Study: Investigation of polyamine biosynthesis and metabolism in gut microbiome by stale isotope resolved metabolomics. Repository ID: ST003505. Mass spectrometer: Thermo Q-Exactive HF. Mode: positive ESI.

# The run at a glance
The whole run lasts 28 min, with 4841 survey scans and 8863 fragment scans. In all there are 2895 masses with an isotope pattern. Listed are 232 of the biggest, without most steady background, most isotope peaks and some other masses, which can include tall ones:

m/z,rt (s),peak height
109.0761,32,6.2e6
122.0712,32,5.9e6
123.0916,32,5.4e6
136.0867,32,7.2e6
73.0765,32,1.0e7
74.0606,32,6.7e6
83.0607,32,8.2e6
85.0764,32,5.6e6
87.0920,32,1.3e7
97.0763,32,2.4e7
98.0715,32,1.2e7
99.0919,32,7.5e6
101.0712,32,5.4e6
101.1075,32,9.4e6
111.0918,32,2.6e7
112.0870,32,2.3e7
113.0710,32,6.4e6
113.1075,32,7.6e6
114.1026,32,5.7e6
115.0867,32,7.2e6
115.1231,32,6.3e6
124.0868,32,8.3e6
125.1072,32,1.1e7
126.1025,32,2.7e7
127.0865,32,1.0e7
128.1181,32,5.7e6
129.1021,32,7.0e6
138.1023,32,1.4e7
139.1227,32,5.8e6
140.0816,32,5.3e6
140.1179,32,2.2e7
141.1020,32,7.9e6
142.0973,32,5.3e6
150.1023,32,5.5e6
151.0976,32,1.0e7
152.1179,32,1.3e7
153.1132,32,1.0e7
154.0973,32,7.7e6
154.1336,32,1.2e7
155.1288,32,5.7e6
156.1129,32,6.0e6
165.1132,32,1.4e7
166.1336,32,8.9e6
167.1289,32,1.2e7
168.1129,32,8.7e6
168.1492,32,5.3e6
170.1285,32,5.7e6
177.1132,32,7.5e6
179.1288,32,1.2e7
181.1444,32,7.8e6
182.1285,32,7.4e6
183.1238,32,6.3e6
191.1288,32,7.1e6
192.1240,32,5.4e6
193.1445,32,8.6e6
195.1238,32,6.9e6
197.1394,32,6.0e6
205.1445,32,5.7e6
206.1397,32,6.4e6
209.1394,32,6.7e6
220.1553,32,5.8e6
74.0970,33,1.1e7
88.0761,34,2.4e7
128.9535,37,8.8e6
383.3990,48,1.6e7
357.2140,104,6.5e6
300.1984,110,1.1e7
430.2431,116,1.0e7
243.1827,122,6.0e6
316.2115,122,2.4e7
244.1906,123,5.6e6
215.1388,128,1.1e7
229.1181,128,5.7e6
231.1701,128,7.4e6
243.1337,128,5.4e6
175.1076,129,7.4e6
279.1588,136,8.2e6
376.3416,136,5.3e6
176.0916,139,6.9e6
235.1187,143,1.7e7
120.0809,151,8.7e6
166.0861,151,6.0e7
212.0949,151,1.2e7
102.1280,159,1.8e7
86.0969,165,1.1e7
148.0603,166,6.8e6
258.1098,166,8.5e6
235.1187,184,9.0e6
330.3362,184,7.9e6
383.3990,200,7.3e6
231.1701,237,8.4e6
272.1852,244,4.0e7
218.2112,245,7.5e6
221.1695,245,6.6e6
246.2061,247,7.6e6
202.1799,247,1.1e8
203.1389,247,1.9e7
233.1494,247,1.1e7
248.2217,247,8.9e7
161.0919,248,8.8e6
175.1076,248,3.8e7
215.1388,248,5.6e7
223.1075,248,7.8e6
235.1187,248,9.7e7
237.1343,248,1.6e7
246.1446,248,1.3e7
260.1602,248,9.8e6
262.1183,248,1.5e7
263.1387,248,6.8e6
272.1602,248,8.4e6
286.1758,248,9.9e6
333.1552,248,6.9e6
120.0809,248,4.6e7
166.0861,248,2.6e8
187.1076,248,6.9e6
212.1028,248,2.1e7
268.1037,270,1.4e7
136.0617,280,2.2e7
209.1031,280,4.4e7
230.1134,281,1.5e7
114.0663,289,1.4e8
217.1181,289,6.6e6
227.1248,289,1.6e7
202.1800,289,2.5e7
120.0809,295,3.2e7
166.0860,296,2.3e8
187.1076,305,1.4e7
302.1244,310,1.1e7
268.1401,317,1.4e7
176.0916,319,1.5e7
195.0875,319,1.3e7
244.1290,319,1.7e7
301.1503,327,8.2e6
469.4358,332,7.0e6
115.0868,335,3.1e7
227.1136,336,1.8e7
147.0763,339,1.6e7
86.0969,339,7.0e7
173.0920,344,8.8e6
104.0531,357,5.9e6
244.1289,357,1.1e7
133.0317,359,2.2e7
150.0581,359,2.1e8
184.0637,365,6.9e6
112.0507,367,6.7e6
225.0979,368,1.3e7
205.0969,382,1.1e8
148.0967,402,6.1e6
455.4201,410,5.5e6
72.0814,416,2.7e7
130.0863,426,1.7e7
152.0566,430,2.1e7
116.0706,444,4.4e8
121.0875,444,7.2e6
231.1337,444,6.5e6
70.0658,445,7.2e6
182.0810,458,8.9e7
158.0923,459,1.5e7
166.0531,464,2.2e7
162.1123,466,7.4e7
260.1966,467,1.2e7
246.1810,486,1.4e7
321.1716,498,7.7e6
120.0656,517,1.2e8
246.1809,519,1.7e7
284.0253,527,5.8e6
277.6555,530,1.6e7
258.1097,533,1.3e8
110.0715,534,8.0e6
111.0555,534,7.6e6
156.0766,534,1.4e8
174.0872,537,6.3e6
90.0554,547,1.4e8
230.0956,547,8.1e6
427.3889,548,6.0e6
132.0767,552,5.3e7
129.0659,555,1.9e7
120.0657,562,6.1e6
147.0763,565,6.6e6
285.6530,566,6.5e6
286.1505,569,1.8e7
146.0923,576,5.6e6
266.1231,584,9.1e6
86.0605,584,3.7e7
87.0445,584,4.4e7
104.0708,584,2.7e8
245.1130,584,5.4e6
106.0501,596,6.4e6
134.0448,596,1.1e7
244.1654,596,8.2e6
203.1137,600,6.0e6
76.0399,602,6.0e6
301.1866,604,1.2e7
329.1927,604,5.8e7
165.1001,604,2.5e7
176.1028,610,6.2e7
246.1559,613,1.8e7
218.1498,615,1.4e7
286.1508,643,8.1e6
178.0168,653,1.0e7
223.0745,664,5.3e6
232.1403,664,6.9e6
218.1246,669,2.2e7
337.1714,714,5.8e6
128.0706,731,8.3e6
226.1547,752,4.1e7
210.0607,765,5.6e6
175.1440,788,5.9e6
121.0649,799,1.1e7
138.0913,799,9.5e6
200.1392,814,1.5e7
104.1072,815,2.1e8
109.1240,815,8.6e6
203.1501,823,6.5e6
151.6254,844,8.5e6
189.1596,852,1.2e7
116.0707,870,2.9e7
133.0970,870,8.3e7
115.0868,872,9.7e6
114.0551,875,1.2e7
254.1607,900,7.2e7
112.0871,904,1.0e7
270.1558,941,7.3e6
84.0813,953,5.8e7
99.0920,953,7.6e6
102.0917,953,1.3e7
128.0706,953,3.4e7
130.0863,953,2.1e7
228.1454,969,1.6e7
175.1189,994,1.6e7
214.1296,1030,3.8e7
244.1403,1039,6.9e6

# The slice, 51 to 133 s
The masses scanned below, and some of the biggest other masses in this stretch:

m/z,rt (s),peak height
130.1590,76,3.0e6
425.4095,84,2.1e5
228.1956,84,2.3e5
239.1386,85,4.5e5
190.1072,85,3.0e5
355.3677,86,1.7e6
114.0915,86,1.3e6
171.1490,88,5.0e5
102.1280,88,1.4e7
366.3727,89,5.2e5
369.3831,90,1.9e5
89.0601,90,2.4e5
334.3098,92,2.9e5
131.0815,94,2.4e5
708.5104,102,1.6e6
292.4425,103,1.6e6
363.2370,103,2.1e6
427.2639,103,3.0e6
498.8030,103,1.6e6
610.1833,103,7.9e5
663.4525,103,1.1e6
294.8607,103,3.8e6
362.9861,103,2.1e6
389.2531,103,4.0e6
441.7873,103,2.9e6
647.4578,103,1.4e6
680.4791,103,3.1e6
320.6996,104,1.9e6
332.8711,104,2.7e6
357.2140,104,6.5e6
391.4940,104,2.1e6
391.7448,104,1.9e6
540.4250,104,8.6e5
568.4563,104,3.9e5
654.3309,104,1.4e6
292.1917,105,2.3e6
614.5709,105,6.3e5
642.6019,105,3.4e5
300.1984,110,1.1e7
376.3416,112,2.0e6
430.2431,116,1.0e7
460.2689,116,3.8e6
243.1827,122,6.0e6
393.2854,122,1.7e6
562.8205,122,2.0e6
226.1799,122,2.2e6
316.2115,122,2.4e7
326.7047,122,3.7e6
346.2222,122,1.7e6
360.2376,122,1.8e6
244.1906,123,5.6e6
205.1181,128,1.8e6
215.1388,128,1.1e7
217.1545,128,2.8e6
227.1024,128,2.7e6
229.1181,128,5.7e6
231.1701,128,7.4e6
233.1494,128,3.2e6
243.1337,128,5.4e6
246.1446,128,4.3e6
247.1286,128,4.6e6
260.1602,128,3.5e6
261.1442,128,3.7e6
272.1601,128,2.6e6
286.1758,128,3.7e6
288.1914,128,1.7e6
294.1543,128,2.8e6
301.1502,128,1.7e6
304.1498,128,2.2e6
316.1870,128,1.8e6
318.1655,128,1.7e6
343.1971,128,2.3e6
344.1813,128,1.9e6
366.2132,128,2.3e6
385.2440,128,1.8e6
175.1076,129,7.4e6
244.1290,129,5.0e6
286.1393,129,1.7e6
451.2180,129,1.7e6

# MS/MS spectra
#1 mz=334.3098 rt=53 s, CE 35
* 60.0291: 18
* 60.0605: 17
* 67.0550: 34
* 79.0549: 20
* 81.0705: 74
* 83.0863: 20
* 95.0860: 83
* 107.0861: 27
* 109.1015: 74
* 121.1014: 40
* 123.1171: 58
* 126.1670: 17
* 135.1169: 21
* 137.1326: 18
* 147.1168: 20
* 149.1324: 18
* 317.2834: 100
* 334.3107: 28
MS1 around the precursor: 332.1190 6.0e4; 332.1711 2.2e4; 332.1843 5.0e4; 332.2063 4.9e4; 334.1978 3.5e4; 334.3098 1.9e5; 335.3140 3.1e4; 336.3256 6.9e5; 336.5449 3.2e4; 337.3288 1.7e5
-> The ion is C22H40NO+.
Peak assignments:
  334.3107: precursor
  149.1324: C11H17+
  147.1168: C11H15+
  137.1326: C10H17+
  135.1169: C10H15+
  123.1171: C9H15+
  121.1014: C9H13+
  109.1015: C8H13+
  107.0861: C8H11+
  95.0860: C7H11+
  83.0863: C6H11+
  81.0705: C6H9+
  79.0549: C6H7+
  67.0550: C5H7+

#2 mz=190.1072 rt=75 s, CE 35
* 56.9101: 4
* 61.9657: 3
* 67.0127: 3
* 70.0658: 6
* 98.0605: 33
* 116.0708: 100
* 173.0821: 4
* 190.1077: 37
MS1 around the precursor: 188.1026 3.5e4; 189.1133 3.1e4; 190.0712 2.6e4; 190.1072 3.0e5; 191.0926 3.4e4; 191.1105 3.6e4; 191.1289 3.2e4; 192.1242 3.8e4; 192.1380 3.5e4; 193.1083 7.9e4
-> The ion is C8H16NO4+. Likely class: Carboxylic acids and derivatives.
Peak assignments:
  190.1077: precursor
  116.0708: C5H10NO2+ (C3H6O2 lost)
  98.0605: C5H8NO+ (C3H8O3 lost)
  70.0658: C4H8N+

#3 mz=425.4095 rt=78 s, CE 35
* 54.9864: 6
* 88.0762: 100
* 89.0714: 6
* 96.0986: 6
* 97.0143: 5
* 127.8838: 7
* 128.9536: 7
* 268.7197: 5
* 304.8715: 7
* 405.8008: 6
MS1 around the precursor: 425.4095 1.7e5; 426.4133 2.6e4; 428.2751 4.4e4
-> Ranked ion formulas (unconfirmed): C26H53N2O2+ 0.60. The first would be C26H52N2O2 as [M+H]+. Assuming C26H53N2O2+: peaks explained: 89.0714 C3H9N2O+, 88.0762 C4H10NO+.

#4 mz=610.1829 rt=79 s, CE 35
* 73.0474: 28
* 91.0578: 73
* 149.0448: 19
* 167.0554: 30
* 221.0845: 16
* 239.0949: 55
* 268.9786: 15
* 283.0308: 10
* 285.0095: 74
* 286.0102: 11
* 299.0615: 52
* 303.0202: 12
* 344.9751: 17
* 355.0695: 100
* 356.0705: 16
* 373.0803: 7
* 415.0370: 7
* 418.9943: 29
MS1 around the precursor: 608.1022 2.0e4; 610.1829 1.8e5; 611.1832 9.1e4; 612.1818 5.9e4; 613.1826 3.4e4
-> Likely siloxane background ion.

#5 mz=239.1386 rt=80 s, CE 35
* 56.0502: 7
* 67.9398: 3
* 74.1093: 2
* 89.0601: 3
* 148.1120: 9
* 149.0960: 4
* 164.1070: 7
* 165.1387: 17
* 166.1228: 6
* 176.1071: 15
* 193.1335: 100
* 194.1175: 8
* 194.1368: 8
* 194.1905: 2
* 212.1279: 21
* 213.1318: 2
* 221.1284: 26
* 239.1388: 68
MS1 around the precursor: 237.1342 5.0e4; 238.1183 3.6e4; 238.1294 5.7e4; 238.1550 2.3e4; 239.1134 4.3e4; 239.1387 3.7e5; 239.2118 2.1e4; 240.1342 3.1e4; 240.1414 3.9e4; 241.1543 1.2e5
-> The ion is C12H19N2O3+. Likely class: Carboxylic acids and derivatives.
Peak assignments:
  239.1388: precursor
  221.1284: C12H17N2O2+ (H2O lost)
  212.1279: C11H18NO3+ (HCN lost)
  194.1175: C11H16NO2+ (CH3NO lost)
  193.1335: C11H17N2O+ (CH2O2 lost)
  176.1071: C11H14NO+ (CH5NO2 lost)
  166.1228: C10H16NO+ (C2H3NO2 lost)
  165.1387: C10H17N2+ (C2H2O3 lost)
  164.1070: C10H14NO+ (C2H5NO2 lost)
  149.0960: C10H13O+ (C2H6N2O2 lost)
  148.1120: C10H14N+ (C2H5NO3 lost)
  56.0502: C3H6N+

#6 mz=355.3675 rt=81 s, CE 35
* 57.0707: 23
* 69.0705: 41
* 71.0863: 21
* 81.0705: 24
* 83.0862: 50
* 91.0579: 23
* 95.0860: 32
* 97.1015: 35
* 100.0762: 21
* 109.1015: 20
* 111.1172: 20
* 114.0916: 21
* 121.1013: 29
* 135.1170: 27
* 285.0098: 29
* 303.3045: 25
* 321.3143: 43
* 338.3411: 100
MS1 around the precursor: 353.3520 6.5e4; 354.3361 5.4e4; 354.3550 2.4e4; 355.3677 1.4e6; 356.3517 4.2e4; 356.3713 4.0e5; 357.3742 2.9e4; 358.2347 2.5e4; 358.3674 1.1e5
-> The ion is C22H47N2O+.
Peak assignments:
  135.1170: C10H15+
  121.1013: C9H13+
  114.0916: C6H12NO+
  111.1172: C8H15+
  109.1015: C8H13+
  100.0762: C5H10NO+
  97.1015: C7H13+
  95.0860: C7H11+
  83.0862: C6H11+
  81.0705: C6H9+
  71.0863: C5H11+
  69.0705: C5H9+
  57.0707: C4H9+

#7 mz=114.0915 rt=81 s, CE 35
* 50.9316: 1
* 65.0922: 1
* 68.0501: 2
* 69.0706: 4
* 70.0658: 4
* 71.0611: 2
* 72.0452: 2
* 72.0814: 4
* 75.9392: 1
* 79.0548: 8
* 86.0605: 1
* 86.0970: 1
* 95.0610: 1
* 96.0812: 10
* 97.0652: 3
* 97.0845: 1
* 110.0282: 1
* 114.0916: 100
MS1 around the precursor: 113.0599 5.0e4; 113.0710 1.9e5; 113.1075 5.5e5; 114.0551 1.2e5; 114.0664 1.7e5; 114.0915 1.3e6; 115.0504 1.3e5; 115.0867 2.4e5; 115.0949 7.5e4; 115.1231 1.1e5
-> Ion C6H12NO+, likely [M+H]+ of C6H11NO; structure open.
Ranked candidates for C6H13NO2 [M+H-H2O]+:
  8% Aminocaproic acid, NCCCCCC(=O)O
  3% Leucine, CC(C)CC(N)C(=O)O
  89% something else
Peak assignments:
  114.0916: precursor
  97.0652: C6H9O+ (NH3 lost)
  96.0812: C6H10N+ (H2O lost)
  86.0970: C5H12N+ (CO lost)
  86.0605: C4H8NO+ (C2H4 lost)
  79.0548: C6H7+ (H2O + NH3 lost)
  72.0814: C4H10N+ (C2H2O lost)
  72.0452: C3H6NO+ (C3H6 lost)
  70.0658: C4H8N+ (C2H4O lost)
  69.0706: C5H9+ (CH3NO lost)
  68.0501: C4H6N+ (C2H6O lost)

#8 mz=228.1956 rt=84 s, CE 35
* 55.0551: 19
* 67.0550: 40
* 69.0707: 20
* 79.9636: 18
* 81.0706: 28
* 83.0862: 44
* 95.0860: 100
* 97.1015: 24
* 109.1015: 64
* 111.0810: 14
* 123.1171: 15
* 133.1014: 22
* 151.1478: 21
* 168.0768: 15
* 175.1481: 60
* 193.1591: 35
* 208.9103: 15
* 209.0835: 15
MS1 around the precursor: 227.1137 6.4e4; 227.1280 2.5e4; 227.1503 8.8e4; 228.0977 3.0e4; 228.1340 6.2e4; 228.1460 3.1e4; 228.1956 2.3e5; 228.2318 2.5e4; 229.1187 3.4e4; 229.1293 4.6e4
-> The ion is C13H26NO2+.
Peak assignments:
  193.1591: C13H21O+ (H2O + NH3 lost)
  175.1481: C13H19+ (2 H2O + NH3 lost)
  151.1478: C11H19+ (C2H7NO2 lost)
  133.1014: C10H13+
  123.1171: C9H15+
  111.0810: C7H11O+
  109.1015: C8H13+
  97.1015: C7H13+
  95.0860: C7H11+
  83.0862: C6H11+
  81.0706: C6H9+
  69.0707: C5H9+
  67.0550: C5H7+
  55.0551: C4H7+

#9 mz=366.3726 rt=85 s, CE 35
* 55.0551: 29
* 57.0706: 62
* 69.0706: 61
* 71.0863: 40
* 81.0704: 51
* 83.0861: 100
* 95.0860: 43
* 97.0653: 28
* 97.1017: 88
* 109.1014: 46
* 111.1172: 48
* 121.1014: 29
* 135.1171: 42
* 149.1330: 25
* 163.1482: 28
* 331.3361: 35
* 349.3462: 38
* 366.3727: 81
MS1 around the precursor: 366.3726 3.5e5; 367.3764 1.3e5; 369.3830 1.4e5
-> Ion C24H48NO+, likely [M+H]+ of C24H47NO; structure open. Likely class: Fatty Acyls.
Peak assignments:
  366.3727: precursor
  349.3462: C24H45O+ (NH3 lost)
  331.3361: C24H43+ (H2O + NH3 lost)
  163.1482: C12H19+
  149.1330: C11H17+
  135.1171: C10H15+
  121.1014: C9H13+
  111.1172: C8H15+
  109.1014: C8H13+
  97.1017: C7H13+
  97.0653: C6H9O+
  95.0860: C7H11+
  83.0861: C6H11+
  81.0704: C6H9+
  71.0863: C5H11+
  69.0706: C5H9+
  57.0706: C4H9+
  55.0551: C4H7+

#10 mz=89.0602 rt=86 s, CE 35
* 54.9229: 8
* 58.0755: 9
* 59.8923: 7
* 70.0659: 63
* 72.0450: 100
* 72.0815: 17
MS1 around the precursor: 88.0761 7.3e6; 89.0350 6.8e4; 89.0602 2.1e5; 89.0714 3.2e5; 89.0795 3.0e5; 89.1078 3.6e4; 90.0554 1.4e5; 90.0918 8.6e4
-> Unassigned. The spectrum may be mixed.

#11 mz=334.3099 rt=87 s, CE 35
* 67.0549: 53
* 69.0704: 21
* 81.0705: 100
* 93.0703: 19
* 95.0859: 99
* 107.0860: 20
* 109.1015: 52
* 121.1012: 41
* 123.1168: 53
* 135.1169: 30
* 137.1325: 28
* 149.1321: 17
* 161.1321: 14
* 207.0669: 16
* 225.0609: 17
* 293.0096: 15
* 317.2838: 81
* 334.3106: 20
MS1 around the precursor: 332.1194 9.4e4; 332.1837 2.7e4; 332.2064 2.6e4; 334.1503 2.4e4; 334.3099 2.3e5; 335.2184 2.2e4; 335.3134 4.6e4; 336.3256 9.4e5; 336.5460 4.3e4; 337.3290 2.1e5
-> The ion is C22H40NO+.
Peak assignments:
  334.3106: precursor
  317.2838: C22H37O+ (NH3 lost)
  161.1321: C12H17+
  149.1321: C11H17+
  137.1325: C10H17+
  135.1169: C10H15+
  123.1168: C9H15+
  121.1012: C9H13+
  109.1015: C8H13+
  107.0860: C8H11+
  95.0859: C7H11+
  93.0703: C7H9+
  81.0705: C6H9+
  69.0704: C5H9+
  67.0549: C5H7+

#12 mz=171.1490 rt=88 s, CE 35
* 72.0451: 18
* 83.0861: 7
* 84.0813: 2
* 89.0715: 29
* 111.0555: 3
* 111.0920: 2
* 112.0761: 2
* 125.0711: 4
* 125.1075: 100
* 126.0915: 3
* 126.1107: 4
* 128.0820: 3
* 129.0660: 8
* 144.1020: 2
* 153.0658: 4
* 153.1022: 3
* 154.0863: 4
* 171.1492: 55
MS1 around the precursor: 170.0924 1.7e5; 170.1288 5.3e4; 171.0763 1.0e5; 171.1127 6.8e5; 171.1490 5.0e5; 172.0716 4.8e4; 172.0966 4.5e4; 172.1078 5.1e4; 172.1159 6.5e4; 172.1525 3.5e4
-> Ion C9H19N2O+, likely [M+H]+ of C9H18N2O; structure open. The spectrum may be mixed.
Peak assignments:
  171.1492: precursor
  125.1075: C7H13N2+ (C2H6O lost)
  89.0715: C3H9N2O+ (C6H10 lost)
  83.0861: C6H11+ (C3H8N2O lost)
  72.0451: C3H6NO+ (C6H13N lost)

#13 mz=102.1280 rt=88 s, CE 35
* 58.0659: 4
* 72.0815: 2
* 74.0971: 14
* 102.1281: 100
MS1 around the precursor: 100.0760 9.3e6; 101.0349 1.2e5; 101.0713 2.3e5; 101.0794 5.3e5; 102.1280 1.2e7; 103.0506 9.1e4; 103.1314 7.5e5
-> Tentatively Triethylamine, CCN(CC)CC (C6H15N, [M+H]+). Likely class: Organonitrogen compounds.
Ranked candidates for C6H15N [M+H]+:
  55% Triethylamine, CCN(CC)CC
  45% something else
Peak assignments:
  102.1281: precursor
  74.0971: C4H12N+ (C2H4 lost)
  72.0815: C4H10N+ (C2H6 lost)
  58.0659: C3H8N+ (C3H8 lost)

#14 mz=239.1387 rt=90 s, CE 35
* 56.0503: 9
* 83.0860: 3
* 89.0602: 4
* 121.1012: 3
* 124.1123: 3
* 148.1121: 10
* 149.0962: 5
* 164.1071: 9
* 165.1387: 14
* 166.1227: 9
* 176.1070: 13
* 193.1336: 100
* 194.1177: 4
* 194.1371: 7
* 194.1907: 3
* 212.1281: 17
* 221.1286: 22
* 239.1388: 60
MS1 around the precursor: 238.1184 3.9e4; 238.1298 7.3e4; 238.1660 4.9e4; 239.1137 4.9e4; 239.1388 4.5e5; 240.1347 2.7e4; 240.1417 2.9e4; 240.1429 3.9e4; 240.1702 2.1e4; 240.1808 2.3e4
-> The ion is C12H19N2O3+. Likely class: Carboxylic acids and derivatives.
Peak assignments:
  239.1388: precursor
  221.1286: C12H17N2O2+ (H2O lost)
  212.1281: C11H18NO3+ (HCN lost)
  193.1336: C11H17N2O+ (CH2O2 lost)
  176.1070: C11H14NO+ (CH5NO2 lost)
  166.1227: C10H16NO+ (C2H3NO2 lost)
  165.1387: C10H17N2+ (C2H2O3 lost)
  164.1071: C10H14NO+ (C2H5NO2 lost)
  149.0962: C10H13O+ (C2H6N2O2 lost)
  148.1121: C10H14N+ (C2H5NO3 lost)
  56.0503: C3H6N+

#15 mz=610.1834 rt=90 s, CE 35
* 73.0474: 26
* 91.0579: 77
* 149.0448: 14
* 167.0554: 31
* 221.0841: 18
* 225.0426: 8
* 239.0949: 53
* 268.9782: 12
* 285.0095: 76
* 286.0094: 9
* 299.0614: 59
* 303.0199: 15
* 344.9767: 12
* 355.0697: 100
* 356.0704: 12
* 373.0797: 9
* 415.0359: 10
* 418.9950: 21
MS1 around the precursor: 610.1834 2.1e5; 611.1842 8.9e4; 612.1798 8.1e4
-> Likely siloxane background ion.

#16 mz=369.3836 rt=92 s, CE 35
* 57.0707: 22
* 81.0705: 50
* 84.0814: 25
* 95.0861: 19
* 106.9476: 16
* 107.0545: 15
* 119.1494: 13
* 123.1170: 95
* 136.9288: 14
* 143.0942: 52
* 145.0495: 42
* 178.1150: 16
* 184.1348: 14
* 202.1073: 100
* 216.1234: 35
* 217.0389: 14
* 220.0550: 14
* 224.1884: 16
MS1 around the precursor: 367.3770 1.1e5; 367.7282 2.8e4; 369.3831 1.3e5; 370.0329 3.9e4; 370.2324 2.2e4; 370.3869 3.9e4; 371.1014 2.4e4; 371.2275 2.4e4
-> Low-mass fragments fit 123.1170 C9H15+, 95.0861 C7H11+, 84.0814 C5H10N+, 81.0705 C6H9+. Often a marker: 84.0814 (lysine or pipecolate immonium); isomers are possible.

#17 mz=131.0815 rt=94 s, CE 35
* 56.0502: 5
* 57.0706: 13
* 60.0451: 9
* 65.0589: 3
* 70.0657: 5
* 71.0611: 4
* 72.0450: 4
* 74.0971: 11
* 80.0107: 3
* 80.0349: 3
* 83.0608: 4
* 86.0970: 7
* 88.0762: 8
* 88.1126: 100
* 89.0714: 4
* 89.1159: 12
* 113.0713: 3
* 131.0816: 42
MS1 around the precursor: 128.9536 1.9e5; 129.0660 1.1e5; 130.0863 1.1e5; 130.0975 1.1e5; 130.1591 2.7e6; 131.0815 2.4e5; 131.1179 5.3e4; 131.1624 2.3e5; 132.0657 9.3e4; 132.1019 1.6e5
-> Ion C5H11N2O2+, likely [M+H]+ of C5H10N2O2; structure open. The spectrum may be mixed.

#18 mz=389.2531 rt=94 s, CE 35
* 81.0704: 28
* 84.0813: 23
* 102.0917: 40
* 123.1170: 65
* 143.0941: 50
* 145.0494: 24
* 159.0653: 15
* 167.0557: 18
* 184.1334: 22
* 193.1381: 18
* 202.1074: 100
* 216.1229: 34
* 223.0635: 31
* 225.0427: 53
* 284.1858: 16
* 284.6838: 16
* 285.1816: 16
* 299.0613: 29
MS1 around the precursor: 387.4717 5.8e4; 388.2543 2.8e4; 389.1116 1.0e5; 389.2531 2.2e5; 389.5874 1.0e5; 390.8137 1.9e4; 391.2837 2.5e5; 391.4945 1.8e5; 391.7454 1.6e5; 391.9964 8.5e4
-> Likely multiply charged ion. Another ion of the same compound would help confirm this.

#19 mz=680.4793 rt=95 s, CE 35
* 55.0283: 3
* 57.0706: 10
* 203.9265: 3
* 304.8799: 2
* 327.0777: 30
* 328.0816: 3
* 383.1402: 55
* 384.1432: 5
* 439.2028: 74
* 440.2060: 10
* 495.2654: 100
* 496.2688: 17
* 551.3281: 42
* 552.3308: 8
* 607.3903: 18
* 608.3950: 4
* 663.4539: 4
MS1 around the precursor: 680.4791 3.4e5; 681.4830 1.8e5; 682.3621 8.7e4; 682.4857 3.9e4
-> Likely Tris(2,4-di-tert-butylphenyl)phosphate, CC(C)(C)c1ccc(OP(=O)(Oc2ccc(C(C)(C)C)cc2C(C)(C)C)Oc2ccc(C(C)(C)C)cc2C(C)(C)C)c(C(C)(C)C)c1 (C42H63O4P, [M+NH4]+). Likely class: Organic phosphoric acids and derivatives.
Ranked candidates for C42H63O4P [M+NH4]+:
  85% Tris(2,4-di-tert-butylphenyl)phosphate, CC(C)(C)c1ccc(OP(=O)(Oc2ccc(C(C)(C)C)cc2C(C)(C)C)Oc2ccc(C(C)(C)C)cc2C(C)(C)C)c(C(C)(C)C)c1
  15% something else
Peak assignments:
  551.3281: C34H48O4P+
  495.2654: C30H40O4P+
  439.2028: C26H32O4P+
  57.0706: C4H9+ from *C(C)(C)C

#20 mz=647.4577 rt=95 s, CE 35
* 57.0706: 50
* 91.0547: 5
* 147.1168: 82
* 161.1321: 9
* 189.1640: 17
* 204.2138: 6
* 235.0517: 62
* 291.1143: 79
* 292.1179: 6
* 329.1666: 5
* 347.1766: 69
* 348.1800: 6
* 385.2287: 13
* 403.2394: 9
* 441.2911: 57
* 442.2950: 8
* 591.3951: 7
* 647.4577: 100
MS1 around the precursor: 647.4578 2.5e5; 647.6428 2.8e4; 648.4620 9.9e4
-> Ion C42H64O3P+, likely [M+H]+ of C42H63O3P; structure open.
Peak assignments:
  647.4577: precursor
  403.2394: C24H36O3P+
  291.1143: C16H20O3P+
  235.0517: C12H12O3P+
  189.1640: C14H21+
  161.1321: C12H17+
  147.1168: C11H15+
  91.0547: C7H7+
  57.0706: C4H9+

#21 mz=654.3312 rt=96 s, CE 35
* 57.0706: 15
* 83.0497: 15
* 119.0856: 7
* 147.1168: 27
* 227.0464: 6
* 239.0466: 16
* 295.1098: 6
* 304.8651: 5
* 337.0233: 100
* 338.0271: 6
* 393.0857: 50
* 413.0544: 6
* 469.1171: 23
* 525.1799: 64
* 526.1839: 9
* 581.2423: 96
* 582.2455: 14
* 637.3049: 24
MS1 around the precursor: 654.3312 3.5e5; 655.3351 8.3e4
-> Tentatively CC(C)(C)c1ccc(OP2(=O)OCC3(CO2)COP(=O)(Oc2ccc(C(C)(C)C)cc2C(C)(C)C)OC3)c(C(C)(C)C)c1 (C33H50O8P2, [M+NH4]+).
Ranked candidates for C33H50O8P2 [M+NH4]+:
  57% CC(C)(C)c1ccc(OP2(=O)OCC3(CO2)COP(=O)(Oc2ccc(C(C)(C)C)cc2C(C)(C)C)OC3)c(C(C)(C)C)c1
  43% something else
Peak assignments:
  637.3049: C33H51O8P2+ (NH3 lost)
  581.2423: C29H43O8P2+ (C4H11N lost)
  525.1799: C25H35O8P2+
  469.1171: C21H27O8P2+
  337.0233: C11H15O8P2+
  295.1098: C15H20O4P+
  239.0466: C11H12O4P+
  227.0464: C10H12O4P+
  147.1168: C11H15+
  119.0856: C9H11+
  83.0497: C5H7O+
  57.0706: C4H9+

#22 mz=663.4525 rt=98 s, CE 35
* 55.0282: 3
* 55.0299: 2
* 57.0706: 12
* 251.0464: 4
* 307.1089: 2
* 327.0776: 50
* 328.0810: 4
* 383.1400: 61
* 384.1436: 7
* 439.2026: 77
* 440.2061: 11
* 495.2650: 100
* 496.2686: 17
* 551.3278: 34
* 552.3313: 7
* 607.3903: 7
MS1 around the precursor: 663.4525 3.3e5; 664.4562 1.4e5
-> Appears at about the same time as scan 19, and the two masses fit one molecule, C42H63O4P, as [M+NH4]+ there and [M+H]+ here. That would make the ion C42H64O4P+.

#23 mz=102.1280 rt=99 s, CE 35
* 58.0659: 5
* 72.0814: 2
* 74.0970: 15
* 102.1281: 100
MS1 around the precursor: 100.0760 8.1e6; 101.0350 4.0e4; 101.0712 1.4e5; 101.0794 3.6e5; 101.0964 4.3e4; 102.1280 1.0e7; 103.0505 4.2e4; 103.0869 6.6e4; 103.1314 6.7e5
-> Tentatively Triethylamine, CCN(CC)CC (C6H15N, [M+H]+). Likely class: Organonitrogen compounds.
Ranked candidates for C6H15N [M+H]+:
  55% Triethylamine, CCN(CC)CC
  45% something else
Peak assignments:
  102.1281: precursor
  74.0970: C4H12N+ (C2H4 lost)
  72.0814: C4H10N+ (C2H6 lost)
  58.0659: C3H8N+ (C3H8 lost)

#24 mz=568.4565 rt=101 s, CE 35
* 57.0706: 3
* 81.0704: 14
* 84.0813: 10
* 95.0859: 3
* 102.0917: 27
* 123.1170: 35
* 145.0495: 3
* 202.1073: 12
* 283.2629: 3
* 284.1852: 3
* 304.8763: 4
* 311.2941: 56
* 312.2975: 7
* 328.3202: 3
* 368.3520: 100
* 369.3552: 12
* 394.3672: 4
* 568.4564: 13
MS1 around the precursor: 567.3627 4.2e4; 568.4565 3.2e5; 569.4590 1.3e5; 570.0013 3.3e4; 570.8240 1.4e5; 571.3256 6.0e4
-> Ion C33H62NO6+, likely [M+H]+ of C33H61NO6; structure open.
Ranked candidates for C33H61NO6 [M+H]+:
  22% CCCCCCCCCCCCCCCCCC(=O)OCCN1C(C)(C)CC(OC(=O)CCC(=O)O)CC1(C)C (in silico)
  78% something else
Peak assignments:
  568.4564: precursor
  368.3520: C23H46NO2+
  202.1073: C9H16NO4+
  123.1170: C9H15+
  102.0917: C5H12NO+
  84.0813: C5H10N+
  81.0704: C6H9+

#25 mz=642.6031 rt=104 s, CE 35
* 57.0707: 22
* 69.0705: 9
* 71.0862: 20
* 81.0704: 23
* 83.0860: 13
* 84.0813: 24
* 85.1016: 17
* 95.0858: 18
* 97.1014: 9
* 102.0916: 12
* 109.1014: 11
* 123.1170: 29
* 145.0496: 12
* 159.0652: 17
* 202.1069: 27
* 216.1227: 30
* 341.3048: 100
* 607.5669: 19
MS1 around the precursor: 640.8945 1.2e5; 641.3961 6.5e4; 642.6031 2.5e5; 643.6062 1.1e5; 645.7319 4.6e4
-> The ion is C39H80NO5+. Likely class: Glycerolipids.
Peak assignments:
  607.5669: C39H75O4+ (H2O + NH3 lost)
  341.3048: C21H41O3+
  216.1227: C10H18NO4+
  202.1069: C9H16NO4+
  159.0652: C7H11O4+
  145.0496: C6H9O4+
  123.1170: C9H15+
  109.1014: C8H13+
  97.1014: C7H13+
  95.0858: C7H11+
  85.1016: C6H13+
  83.0860: C6H11+
  81.0704: C6H9+
  71.0862: C5H11+
  69.0705: C5H9+
  57.0707: C4H9+

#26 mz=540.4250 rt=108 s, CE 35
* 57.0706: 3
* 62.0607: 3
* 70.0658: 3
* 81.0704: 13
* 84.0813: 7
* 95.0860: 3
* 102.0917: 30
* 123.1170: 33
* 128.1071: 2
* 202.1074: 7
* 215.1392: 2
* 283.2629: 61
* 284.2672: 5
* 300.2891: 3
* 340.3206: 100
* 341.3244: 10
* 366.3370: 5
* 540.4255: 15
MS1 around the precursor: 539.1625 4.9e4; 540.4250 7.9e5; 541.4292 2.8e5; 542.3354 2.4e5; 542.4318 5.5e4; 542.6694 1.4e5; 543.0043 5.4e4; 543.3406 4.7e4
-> The ion is C31H58NO6+. Likely class: Fatty Acyls.
Peak assignments:
  540.4255: precursor
  366.3370: C23H44NO2+
  340.3206: C21H42NO2+
  283.2629: C18H35O2+
  202.1074: C9H16NO4+
  123.1170: C9H15+
  102.0917: C5H12NO+
  84.0813: C5H10N+
  81.0704: C6H9+

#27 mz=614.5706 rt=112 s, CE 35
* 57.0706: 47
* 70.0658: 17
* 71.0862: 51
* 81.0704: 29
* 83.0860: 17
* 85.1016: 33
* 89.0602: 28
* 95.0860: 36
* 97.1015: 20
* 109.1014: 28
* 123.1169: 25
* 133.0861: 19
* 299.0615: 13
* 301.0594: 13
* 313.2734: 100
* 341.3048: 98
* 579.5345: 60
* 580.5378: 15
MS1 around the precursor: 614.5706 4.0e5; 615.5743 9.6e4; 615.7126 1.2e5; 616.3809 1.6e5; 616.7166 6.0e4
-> The ion is C37H76NO5+. Likely class: Glycerolipids.
Peak assignments:
  579.5345: C37H71O4+ (H2O + NH3 lost)
  341.3048: C21H41O3+
  313.2734: C19H37O3+
  123.1169: C9H15+
  109.1014: C8H13+
  97.1015: C7H13+
  95.0860: C7H11+
  85.1016: C6H13+
  83.0860: C6H11+
  81.0704: C6H9+
  71.0862: C5H11+
  57.0706: C4H9+

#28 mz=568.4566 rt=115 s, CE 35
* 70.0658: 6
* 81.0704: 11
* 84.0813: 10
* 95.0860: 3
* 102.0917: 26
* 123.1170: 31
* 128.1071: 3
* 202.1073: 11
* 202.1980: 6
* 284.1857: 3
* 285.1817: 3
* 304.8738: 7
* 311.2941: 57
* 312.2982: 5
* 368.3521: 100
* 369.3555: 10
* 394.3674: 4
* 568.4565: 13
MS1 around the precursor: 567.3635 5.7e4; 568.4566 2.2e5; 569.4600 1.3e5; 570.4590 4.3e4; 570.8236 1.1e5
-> Ion C33H62NO6+, likely [M+H]+ of C33H61NO6; structure open.
Ranked candidates for C33H61NO6 [M+H]+:
  22% CCCCCCCCCCCCCCCCCC(=O)OCCN1C(C)(C)CC(OC(=O)CCC(=O)O)CC1(C)C (in silico)
  78% something else
Peak assignments:
  568.4565: precursor
  368.3521: C23H46NO2+
  311.2941: C20H39O2+
  202.1073: C9H16NO4+
  123.1170: C9H15+
  102.0917: C5H12NO+
  84.0813: C5H10N+
  81.0704: C6H9+
  70.0658: C4H8N+

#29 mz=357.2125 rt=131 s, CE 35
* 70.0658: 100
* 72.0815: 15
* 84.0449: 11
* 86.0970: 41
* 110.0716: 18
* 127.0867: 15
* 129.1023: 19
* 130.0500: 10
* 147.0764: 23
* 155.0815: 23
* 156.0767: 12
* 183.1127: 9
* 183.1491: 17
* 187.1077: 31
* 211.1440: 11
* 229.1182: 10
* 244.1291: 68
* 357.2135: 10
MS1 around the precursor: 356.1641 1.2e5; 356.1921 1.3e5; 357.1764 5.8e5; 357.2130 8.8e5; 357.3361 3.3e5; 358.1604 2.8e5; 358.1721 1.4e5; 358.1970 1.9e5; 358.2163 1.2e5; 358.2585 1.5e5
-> Ion C16H29N4O5+, likely [M+H]+ of C16H28N4O5; structure open.
Peak assignments:
  357.2135: precursor
  244.1291: C10H18N3O4+
  229.1182: C10H17N2O4+
  211.1440: C11H19N2O2+
  187.1077: C8H15N2O3+
  183.1491: C10H19N2O+
  183.1127: C9H15N2O2+
  156.0767: C6H10N3O2+
  155.0815: C7H11N2O2+
  147.0764: C5H11N2O3+
  130.0500: C5H8NO3+
  129.1023: C6H13N2O+
  127.0867: C6H11N2O+
  110.0716: C5H8N3+
  86.0970: C5H12N+
  84.0449: C4H6NO+
  72.0815: C4H10N+
  70.0658: C4H8N+

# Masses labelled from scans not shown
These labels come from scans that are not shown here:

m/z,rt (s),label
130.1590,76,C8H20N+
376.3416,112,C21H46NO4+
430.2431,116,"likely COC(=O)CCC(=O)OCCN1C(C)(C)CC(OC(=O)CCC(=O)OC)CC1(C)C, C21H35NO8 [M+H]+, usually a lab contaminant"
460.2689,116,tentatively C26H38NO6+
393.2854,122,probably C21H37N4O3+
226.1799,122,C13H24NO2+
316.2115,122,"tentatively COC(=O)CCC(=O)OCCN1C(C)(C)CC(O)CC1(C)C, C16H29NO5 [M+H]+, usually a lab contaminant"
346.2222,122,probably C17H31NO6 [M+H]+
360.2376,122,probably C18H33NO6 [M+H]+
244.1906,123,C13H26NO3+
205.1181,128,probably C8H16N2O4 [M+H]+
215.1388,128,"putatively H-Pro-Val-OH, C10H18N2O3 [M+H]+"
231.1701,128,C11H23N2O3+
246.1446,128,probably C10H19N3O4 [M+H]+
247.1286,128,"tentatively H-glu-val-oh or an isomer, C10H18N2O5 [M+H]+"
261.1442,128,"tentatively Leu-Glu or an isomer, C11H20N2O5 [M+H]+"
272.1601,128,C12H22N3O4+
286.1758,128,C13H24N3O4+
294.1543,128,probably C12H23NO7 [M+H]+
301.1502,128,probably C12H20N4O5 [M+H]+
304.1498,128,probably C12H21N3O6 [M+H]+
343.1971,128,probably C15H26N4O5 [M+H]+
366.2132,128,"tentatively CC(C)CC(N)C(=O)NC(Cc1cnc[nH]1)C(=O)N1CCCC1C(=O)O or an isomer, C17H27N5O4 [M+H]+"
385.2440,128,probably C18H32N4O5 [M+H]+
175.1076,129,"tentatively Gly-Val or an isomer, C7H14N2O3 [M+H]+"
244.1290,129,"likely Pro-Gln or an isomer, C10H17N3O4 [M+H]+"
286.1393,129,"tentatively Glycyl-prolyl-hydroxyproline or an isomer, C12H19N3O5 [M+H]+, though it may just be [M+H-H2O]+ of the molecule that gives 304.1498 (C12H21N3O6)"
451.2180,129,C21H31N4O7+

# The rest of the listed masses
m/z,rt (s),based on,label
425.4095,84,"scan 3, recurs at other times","unassigned (perhaps background, or a peak's tail)"
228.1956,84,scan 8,C13H26NO2+
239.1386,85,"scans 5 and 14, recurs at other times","C12H19N2O3+ (perhaps background, or a peak's tail)"
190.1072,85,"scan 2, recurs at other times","C8H16NO4+ (perhaps background, or a peak's tail)"
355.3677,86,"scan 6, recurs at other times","C22H47N2O+ (perhaps background, or a peak's tail)"
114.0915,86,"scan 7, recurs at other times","probably C6H11NO [M+H]+ (perhaps background, or a peak's tail)"
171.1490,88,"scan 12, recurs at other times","probably C9H18N2O [M+H]+ (the spectrum may be mixed) (perhaps background, or a peak's tail)"
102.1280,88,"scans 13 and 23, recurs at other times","tentatively Triethylamine, C6H15N [M+H]+, usually a lab contaminant (perhaps background, or a peak's tail)"
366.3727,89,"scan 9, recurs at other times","probably C24H47NO [M+H]+ (perhaps background, or a peak's tail)"
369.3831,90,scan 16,unassigned
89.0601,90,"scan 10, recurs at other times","unassigned (perhaps background, or a peak's tail)"
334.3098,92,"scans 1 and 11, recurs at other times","C22H40NO+ (perhaps background, or a peak's tail)"
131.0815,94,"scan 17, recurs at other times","probably C5H10N2O2 [M+H]+ (the spectrum may be mixed) (perhaps background, or a peak's tail)"
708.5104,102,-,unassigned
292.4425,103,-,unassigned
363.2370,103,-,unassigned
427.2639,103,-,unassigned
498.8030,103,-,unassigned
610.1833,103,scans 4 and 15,probably a siloxane background ion
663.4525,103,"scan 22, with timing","probably [M+H]+ of the molecule that gives 680.4791 (likely Tris(2,4-di-tert-butylphenyl)phosphate), usually a lab contaminant"
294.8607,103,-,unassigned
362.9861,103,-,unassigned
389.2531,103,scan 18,probably a multiply charged ion
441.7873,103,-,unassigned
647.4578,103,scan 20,probably C42H63O3P [M+H]+
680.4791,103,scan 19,"likely Tris(2,4-di-tert-butylphenyl)phosphate, C42H63O4P [M+NH4]+, usually a lab contaminant"
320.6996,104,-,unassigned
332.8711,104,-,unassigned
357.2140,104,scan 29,probably C16H28N4O5 [M+H]+
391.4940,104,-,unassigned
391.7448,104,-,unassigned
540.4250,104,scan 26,C31H58NO6+
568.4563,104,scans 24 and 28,probably C33H61NO6 [M+H]+
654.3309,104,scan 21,"tentatively CC(C)(C)c1ccc(OP2(=O)OCC3(CO2)COP(=O)(Oc2ccc(C(C)(C)C)cc2C(C)(C)C)OC3)c(C(C)(C)C)c1, C33H50O8P2 [M+NH4]+, usually a lab contaminant"
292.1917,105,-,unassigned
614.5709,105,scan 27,C37H76NO5+
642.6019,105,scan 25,C39H80NO5+
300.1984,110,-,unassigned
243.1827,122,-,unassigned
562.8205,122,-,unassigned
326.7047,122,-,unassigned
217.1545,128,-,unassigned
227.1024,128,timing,probably [M+H-NH3]+ of the molecule that gives 244.1290 (likely Pro-Gln or an isomer)
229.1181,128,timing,probably [M+H-H2O]+ of the molecule that gives 247.1286 (tentatively H-glu-val-oh or an isomer)
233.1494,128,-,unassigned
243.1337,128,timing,probably [M+H-H2O]+ of the molecule that gives 261.1442 (tentatively Leu-Glu or an isomer)
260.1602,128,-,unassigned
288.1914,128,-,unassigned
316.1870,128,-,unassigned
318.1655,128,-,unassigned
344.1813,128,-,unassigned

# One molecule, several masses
- At 103 s, 2 masses probably come from one molecule, likely Tris(2,4-di-tert-butylphenyl)phosphate (C42H63O4P), usually a lab contaminant: 680.4791 [M+NH4]+ and 663.4525 [M+H]+.
- At 128 s, 2 masses probably come from one molecule, tentatively H-glu-val-oh or an isomer (C10H18N2O5): 247.1286 [M+H]+ and 229.1181 [M+H-H2O]+.
- At 128 s, 2 masses probably come from one molecule, tentatively Leu-Glu or an isomer (C11H20N2O5): 261.1442 [M+H]+ and 243.1337 [M+H-H2O]+.
- At 129 s, 2 masses probably come from one molecule, likely Pro-Gln or an isomer (C10H17N3O4): 244.1290 [M+H]+ and 227.1024 [M+H-NH3]+.